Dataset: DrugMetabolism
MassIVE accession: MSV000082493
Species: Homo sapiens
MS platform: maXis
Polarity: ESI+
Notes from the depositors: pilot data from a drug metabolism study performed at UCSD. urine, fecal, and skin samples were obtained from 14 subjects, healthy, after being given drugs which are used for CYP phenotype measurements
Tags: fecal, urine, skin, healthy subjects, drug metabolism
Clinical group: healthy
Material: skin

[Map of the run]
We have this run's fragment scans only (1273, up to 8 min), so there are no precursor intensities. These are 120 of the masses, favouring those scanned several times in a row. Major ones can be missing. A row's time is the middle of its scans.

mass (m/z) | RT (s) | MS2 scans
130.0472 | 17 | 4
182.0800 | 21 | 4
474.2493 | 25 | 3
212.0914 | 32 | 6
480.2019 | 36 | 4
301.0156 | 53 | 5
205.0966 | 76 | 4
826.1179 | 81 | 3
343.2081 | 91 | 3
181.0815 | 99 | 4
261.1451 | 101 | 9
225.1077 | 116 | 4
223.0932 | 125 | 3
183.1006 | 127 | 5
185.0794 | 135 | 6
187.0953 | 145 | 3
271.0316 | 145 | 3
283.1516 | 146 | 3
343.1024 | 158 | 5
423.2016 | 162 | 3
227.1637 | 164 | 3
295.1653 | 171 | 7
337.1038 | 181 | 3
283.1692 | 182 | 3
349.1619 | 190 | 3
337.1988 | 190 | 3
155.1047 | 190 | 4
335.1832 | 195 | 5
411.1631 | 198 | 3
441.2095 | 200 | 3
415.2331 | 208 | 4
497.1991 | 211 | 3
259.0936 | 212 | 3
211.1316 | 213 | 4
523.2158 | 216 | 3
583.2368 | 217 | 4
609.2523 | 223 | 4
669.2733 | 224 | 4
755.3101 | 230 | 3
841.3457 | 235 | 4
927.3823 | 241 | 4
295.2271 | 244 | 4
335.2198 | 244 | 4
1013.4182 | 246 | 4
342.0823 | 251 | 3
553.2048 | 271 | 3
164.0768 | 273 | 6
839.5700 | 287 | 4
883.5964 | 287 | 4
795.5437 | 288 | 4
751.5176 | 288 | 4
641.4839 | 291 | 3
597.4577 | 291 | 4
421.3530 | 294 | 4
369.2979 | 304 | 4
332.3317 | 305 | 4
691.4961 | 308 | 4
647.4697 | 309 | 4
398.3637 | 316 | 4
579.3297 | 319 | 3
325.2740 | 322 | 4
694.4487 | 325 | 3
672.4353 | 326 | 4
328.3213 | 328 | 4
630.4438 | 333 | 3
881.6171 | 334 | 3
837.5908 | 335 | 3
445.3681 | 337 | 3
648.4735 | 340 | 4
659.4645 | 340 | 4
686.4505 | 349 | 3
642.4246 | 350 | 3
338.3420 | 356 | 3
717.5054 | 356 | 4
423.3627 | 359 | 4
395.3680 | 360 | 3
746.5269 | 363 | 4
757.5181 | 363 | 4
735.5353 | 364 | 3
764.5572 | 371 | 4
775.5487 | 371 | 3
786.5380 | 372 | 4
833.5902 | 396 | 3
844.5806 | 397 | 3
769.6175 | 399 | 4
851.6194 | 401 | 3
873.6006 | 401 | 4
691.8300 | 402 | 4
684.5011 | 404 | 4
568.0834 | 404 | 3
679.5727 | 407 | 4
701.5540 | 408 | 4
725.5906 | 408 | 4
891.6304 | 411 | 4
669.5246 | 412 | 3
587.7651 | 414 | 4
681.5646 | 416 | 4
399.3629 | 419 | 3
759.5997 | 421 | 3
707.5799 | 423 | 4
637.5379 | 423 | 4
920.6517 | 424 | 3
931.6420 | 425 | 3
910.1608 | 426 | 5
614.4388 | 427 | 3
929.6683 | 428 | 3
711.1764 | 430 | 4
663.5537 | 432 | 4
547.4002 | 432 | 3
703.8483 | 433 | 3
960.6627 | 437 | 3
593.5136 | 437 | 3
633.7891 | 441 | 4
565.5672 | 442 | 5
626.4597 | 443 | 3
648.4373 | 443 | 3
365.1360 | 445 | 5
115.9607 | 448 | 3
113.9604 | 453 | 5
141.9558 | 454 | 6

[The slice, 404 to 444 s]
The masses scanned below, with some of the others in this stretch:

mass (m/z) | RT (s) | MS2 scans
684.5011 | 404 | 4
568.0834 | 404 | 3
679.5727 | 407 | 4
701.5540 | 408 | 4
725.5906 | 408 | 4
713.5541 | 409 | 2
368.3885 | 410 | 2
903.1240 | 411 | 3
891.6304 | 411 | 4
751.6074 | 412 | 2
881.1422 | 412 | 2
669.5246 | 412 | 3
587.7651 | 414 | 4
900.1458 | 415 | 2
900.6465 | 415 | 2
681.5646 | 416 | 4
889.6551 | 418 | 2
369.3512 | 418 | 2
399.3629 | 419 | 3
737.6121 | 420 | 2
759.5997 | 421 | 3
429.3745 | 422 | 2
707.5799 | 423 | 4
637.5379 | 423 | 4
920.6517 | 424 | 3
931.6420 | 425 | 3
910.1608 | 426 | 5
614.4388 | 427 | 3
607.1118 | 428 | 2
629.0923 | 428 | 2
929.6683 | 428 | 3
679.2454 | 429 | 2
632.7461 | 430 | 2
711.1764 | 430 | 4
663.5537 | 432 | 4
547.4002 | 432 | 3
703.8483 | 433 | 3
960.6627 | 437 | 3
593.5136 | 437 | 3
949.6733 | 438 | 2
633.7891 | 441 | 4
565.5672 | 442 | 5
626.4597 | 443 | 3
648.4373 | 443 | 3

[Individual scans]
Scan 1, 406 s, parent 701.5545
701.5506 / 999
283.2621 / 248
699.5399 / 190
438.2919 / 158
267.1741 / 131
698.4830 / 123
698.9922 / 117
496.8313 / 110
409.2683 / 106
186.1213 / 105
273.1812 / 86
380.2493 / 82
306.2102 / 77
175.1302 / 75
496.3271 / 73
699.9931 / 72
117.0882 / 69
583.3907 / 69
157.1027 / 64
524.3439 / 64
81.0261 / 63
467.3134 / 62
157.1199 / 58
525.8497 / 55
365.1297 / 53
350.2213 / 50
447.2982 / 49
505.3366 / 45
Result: Tentative composition C38H78NaO9+. Another ion of the same compound would help confirm this.

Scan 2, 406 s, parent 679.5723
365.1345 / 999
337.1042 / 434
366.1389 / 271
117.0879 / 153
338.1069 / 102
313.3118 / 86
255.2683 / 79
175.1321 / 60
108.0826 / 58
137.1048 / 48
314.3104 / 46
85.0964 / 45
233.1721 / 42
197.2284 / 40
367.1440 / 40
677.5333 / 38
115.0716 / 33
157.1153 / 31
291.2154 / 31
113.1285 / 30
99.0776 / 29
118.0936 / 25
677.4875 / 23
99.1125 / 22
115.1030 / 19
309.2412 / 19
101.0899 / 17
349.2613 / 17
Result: Tentative composition C38H79O9+.

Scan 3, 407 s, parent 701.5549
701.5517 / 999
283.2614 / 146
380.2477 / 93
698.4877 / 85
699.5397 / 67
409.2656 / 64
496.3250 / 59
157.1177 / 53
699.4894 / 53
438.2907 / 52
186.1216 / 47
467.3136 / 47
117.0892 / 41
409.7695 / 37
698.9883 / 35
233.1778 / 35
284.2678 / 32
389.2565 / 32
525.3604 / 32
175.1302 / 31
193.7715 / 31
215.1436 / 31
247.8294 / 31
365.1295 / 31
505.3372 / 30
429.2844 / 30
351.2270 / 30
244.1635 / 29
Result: Tentative composition C38H78NaO9+. Another ion of the same compound would help confirm this.

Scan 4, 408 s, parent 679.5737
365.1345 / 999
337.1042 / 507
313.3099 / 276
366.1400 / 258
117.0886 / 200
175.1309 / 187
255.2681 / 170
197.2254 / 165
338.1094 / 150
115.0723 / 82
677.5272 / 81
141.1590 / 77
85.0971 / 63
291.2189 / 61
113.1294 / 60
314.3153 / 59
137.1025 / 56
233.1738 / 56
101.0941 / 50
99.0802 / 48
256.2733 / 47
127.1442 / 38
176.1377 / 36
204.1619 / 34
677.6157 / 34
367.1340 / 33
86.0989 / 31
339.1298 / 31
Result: Tentative composition C38H79O9+.

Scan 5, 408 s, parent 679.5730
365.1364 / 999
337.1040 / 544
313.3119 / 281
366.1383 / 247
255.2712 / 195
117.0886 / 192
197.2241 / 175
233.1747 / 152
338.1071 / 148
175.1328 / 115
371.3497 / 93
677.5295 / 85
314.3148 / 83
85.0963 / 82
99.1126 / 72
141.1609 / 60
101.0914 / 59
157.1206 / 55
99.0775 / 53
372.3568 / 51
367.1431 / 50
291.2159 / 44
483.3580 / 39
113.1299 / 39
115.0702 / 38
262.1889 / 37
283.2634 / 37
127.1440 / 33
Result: Tentative composition C38H79O9+.

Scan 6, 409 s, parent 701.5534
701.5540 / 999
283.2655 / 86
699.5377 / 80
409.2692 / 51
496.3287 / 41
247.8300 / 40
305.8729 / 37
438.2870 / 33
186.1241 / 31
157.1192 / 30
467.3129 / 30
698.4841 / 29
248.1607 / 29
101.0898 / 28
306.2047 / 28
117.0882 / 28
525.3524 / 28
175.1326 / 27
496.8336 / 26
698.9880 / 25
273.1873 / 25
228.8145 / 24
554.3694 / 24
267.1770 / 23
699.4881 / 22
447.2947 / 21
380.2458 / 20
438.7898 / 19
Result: Tentative composition C38H78NaO9+. Another ion of the same compound would help confirm this.

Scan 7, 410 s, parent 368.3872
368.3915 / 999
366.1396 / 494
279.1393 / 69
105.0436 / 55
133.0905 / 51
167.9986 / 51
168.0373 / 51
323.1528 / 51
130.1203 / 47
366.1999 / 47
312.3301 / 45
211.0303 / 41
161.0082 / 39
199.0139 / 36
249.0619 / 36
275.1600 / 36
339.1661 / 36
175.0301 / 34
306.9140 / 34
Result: Tentative composition C24H50NO+. A better scan would help confirm this.

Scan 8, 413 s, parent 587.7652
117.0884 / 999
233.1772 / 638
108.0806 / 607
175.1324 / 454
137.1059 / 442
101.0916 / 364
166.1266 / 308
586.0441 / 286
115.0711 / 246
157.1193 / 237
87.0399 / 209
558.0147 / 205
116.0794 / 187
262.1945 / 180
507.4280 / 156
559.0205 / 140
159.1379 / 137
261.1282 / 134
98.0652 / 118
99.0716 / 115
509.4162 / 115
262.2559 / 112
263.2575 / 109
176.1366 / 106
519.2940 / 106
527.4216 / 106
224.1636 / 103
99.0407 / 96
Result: Small ions: 108.0806 C7H10N+.

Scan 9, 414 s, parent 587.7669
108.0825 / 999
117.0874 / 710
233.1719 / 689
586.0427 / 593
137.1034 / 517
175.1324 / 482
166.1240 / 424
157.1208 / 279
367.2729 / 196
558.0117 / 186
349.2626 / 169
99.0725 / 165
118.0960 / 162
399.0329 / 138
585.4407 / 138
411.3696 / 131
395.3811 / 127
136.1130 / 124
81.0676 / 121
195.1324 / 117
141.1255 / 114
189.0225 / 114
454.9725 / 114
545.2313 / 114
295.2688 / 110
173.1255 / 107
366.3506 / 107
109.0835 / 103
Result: Small ions: 136.1130 C9H14N+, 118.0960 C4H12N3O+.

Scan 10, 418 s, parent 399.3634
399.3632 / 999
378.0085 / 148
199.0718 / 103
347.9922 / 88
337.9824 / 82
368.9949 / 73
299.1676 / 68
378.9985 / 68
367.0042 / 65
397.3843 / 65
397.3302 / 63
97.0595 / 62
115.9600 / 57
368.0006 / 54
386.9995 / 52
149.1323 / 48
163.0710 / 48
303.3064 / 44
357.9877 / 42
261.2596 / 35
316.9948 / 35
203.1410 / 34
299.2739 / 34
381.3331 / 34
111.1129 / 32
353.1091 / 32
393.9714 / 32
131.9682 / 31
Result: Tentative composition C28H47O+. A better scan would help confirm this.

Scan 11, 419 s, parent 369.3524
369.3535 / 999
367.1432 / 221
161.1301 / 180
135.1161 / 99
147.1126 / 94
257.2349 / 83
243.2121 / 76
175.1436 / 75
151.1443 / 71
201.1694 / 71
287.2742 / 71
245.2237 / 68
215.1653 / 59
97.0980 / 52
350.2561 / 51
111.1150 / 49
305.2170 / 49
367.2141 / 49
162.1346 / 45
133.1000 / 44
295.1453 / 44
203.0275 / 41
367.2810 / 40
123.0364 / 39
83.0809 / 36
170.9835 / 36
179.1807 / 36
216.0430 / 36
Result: Tentative composition C27H45+.

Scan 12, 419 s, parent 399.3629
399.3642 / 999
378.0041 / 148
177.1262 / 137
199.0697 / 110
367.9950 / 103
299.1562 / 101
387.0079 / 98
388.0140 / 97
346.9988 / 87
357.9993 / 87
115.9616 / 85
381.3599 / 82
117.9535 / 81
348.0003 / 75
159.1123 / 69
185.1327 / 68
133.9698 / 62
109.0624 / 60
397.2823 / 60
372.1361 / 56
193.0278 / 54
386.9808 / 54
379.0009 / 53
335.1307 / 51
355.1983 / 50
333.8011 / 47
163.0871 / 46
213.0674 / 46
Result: Tentative composition C28H47O+. A better scan would help confirm this.

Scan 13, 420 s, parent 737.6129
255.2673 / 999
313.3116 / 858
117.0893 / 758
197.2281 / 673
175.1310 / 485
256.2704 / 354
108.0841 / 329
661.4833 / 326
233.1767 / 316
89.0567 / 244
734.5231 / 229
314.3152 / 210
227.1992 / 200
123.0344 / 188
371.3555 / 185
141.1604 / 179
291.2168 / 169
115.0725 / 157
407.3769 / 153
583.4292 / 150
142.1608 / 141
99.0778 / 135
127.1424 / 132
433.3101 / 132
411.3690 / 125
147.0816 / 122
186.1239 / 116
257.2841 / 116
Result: Tentative composition C41H85O10+. A better scan would help confirm this.

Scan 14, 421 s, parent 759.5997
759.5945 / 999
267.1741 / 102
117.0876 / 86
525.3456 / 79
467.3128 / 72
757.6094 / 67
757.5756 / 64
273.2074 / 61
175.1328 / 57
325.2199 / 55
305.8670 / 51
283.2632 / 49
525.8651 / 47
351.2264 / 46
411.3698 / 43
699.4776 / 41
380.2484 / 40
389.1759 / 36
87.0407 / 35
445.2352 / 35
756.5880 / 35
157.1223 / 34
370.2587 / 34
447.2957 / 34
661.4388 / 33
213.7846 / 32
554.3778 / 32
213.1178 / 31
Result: Tentative composition C41H84NaO10+. Another ion of the same compound would help confirm this.

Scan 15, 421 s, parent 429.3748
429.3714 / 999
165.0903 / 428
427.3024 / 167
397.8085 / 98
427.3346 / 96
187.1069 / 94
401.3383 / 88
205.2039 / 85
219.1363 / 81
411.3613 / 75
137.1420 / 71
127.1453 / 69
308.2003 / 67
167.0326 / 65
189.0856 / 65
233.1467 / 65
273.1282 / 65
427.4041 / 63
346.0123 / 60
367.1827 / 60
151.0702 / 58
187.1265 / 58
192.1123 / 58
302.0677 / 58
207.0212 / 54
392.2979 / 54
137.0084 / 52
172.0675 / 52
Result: Ion formula C29H49O2+; adduct and structure open. A better scan would help confirm this.

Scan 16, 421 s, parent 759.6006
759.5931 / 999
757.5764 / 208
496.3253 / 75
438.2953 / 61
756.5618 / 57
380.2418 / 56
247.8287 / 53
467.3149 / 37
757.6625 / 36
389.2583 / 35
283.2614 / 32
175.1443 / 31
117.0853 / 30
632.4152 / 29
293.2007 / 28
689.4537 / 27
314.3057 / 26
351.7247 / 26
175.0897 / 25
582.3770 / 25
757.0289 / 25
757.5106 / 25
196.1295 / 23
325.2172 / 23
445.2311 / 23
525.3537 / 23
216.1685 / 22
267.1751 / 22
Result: Tentative composition C41H84NaO10+. Another ion of the same compound would help confirm this.

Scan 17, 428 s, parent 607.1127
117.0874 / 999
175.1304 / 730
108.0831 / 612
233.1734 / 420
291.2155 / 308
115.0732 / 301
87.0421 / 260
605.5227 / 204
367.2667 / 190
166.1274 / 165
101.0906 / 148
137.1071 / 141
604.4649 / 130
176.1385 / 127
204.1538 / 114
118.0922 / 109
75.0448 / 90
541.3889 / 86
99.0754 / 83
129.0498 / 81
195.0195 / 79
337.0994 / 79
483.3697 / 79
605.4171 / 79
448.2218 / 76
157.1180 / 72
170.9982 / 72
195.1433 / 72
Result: Small ions: 137.1071 C8H13N2+, 87.0421 C4H7O2+, 75.0448 C3H7O2+.

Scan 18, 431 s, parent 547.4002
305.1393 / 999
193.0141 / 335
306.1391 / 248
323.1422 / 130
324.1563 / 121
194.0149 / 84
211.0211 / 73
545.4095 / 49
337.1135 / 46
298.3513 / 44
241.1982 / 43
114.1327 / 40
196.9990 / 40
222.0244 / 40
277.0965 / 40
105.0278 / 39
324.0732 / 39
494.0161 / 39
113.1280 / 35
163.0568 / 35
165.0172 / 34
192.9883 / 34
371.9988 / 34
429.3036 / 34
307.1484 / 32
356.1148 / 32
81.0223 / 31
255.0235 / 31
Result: Tentatively Tris(2-ethylhexyl)trimellitate, CCCCC(CC)COC(=O)c1ccc(C(=O)OCC(CC)CCCC)c(C(=O)OCC(CC)CCCC)c1 or a related isomer (C33H54O6, [M+H]+). A better scan would help confirm this. (p = 0.54).
Chance of each structure for C33H54O6 [M+H]+: Tris(2-ethylhexyl)trimellitate, CCCCC(CC)COC(=O)c1ccc(C(=O)OCC(CC)CCCC)c(C(=O)OCC(CC)CCCC)c1: 0.34 | trioctyl benzene-1,2,4-tricarboxylate, CCCCCCCCOC(=O)c1ccc(C(=O)OCCCCCCCC)c(C(=O)OCCCCCCCC)c1: 0.15 | CCCCCC(C)COC(=O)c1ccc(C(=O)OCCC(C)CCCC)c(C(=O)OCCCCC(C)CC)c1: 0.04 | tris(2-methylheptyl) benzene-1,2,4-tricarboxylate, CCCCCC(C)COC(=O)c1ccc(C(=O)OCC(C)CCCCC)c(C(=O)OCC(C)CCCCC)c1: 0.04 | none of these: 0.43
Peak assignments: 305.1393: C17H21O5+ | 211.0211: C9H7O6+ | 193.0141: C9H5O5+

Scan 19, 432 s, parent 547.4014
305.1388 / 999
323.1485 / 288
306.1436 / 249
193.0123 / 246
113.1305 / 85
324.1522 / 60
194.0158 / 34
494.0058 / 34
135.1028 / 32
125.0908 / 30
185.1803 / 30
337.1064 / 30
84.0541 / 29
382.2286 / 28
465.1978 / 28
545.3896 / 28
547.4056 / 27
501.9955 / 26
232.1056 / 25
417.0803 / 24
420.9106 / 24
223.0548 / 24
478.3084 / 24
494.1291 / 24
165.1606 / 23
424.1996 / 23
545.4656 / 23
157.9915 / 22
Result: C33H55O6+; most likely C33H54O6 as [M+H]+. No structure assigned. (p = 0.94). Class: Benzene and substituted derivatives.
Peak assignments: 323.1485: C17H23O6+ | 305.1388: C17H21O5+ | 193.0123: C9H5O5+ | 113.1305: C8H17+

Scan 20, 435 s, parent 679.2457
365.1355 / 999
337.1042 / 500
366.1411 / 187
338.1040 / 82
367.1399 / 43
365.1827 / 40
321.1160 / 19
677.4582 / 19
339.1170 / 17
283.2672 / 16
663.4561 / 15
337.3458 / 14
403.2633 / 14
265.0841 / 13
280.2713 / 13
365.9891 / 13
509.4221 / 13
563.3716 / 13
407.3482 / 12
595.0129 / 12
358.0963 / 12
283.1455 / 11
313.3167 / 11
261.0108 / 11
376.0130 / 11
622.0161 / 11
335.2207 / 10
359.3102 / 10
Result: Candidate ion formulas, none certain: C29H43O18+, score 0.27.

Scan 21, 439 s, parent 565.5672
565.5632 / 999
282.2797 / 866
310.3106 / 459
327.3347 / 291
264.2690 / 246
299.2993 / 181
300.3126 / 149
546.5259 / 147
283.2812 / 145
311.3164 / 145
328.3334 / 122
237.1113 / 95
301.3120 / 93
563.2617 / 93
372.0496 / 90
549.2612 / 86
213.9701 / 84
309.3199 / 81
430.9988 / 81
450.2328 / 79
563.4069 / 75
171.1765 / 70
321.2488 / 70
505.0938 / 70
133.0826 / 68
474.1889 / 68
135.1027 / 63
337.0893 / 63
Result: Tentatively N-[2-(hexadecanoylamino)ethyl]octadecanamide, CCCCCCCCCCCCCCCCCC(=O)NCCNC(=O)CCCCCCCCCCCCCCC or a related isomer (C36H72N2O2, [M+H]+). A better scan would help confirm this. (p = 0.69).
Peak assignments: 565.5632: C36H73N2O2+ (precursor) | 327.3347: C20H43N2O+ | 310.3106: C20H40NO+ | 301.3120: C19H41O2+ | 282.2797: C18H36NO+ | 264.2690: C18H34N+

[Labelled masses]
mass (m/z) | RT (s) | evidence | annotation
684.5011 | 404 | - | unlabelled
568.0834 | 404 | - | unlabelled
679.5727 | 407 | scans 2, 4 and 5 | tentatively C38H79O9+
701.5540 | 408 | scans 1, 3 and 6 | tentatively C38H78NaO9+
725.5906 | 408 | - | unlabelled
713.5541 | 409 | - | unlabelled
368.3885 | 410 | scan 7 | tentatively C24H50NO+
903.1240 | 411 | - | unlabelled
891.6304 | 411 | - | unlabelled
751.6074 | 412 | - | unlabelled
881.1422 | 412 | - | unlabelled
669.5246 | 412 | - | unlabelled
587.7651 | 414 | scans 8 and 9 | unlabelled
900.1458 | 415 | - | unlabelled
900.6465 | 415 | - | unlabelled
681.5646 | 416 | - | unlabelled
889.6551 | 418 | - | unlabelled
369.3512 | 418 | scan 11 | tentatively C27H45+
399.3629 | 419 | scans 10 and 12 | tentatively C28H47O+
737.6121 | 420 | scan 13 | tentatively C41H85O10+
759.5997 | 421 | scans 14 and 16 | tentatively C41H84NaO10+
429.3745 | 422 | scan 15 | probably C29H49O2+
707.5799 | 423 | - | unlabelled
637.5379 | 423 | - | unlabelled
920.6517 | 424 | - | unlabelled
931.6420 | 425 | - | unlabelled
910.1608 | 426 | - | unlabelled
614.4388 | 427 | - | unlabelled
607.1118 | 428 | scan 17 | unlabelled
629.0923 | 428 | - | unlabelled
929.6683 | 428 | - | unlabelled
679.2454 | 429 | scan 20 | unlabelled
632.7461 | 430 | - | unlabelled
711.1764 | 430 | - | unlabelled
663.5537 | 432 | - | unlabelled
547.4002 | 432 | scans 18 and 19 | tentatively Tris(2-ethylhexyl)trimellitate or an isomer, C33H54O6 [M+H]+, usually a lab contaminant
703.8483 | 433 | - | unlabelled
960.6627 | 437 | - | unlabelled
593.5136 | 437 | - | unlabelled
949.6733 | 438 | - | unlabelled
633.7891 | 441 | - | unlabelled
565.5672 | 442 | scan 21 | tentatively N-[2-(hexadecanoylamino)ethyl]octadecanamide or an isomer, C36H72N2O2 [M+H]+, usually a lab contaminant
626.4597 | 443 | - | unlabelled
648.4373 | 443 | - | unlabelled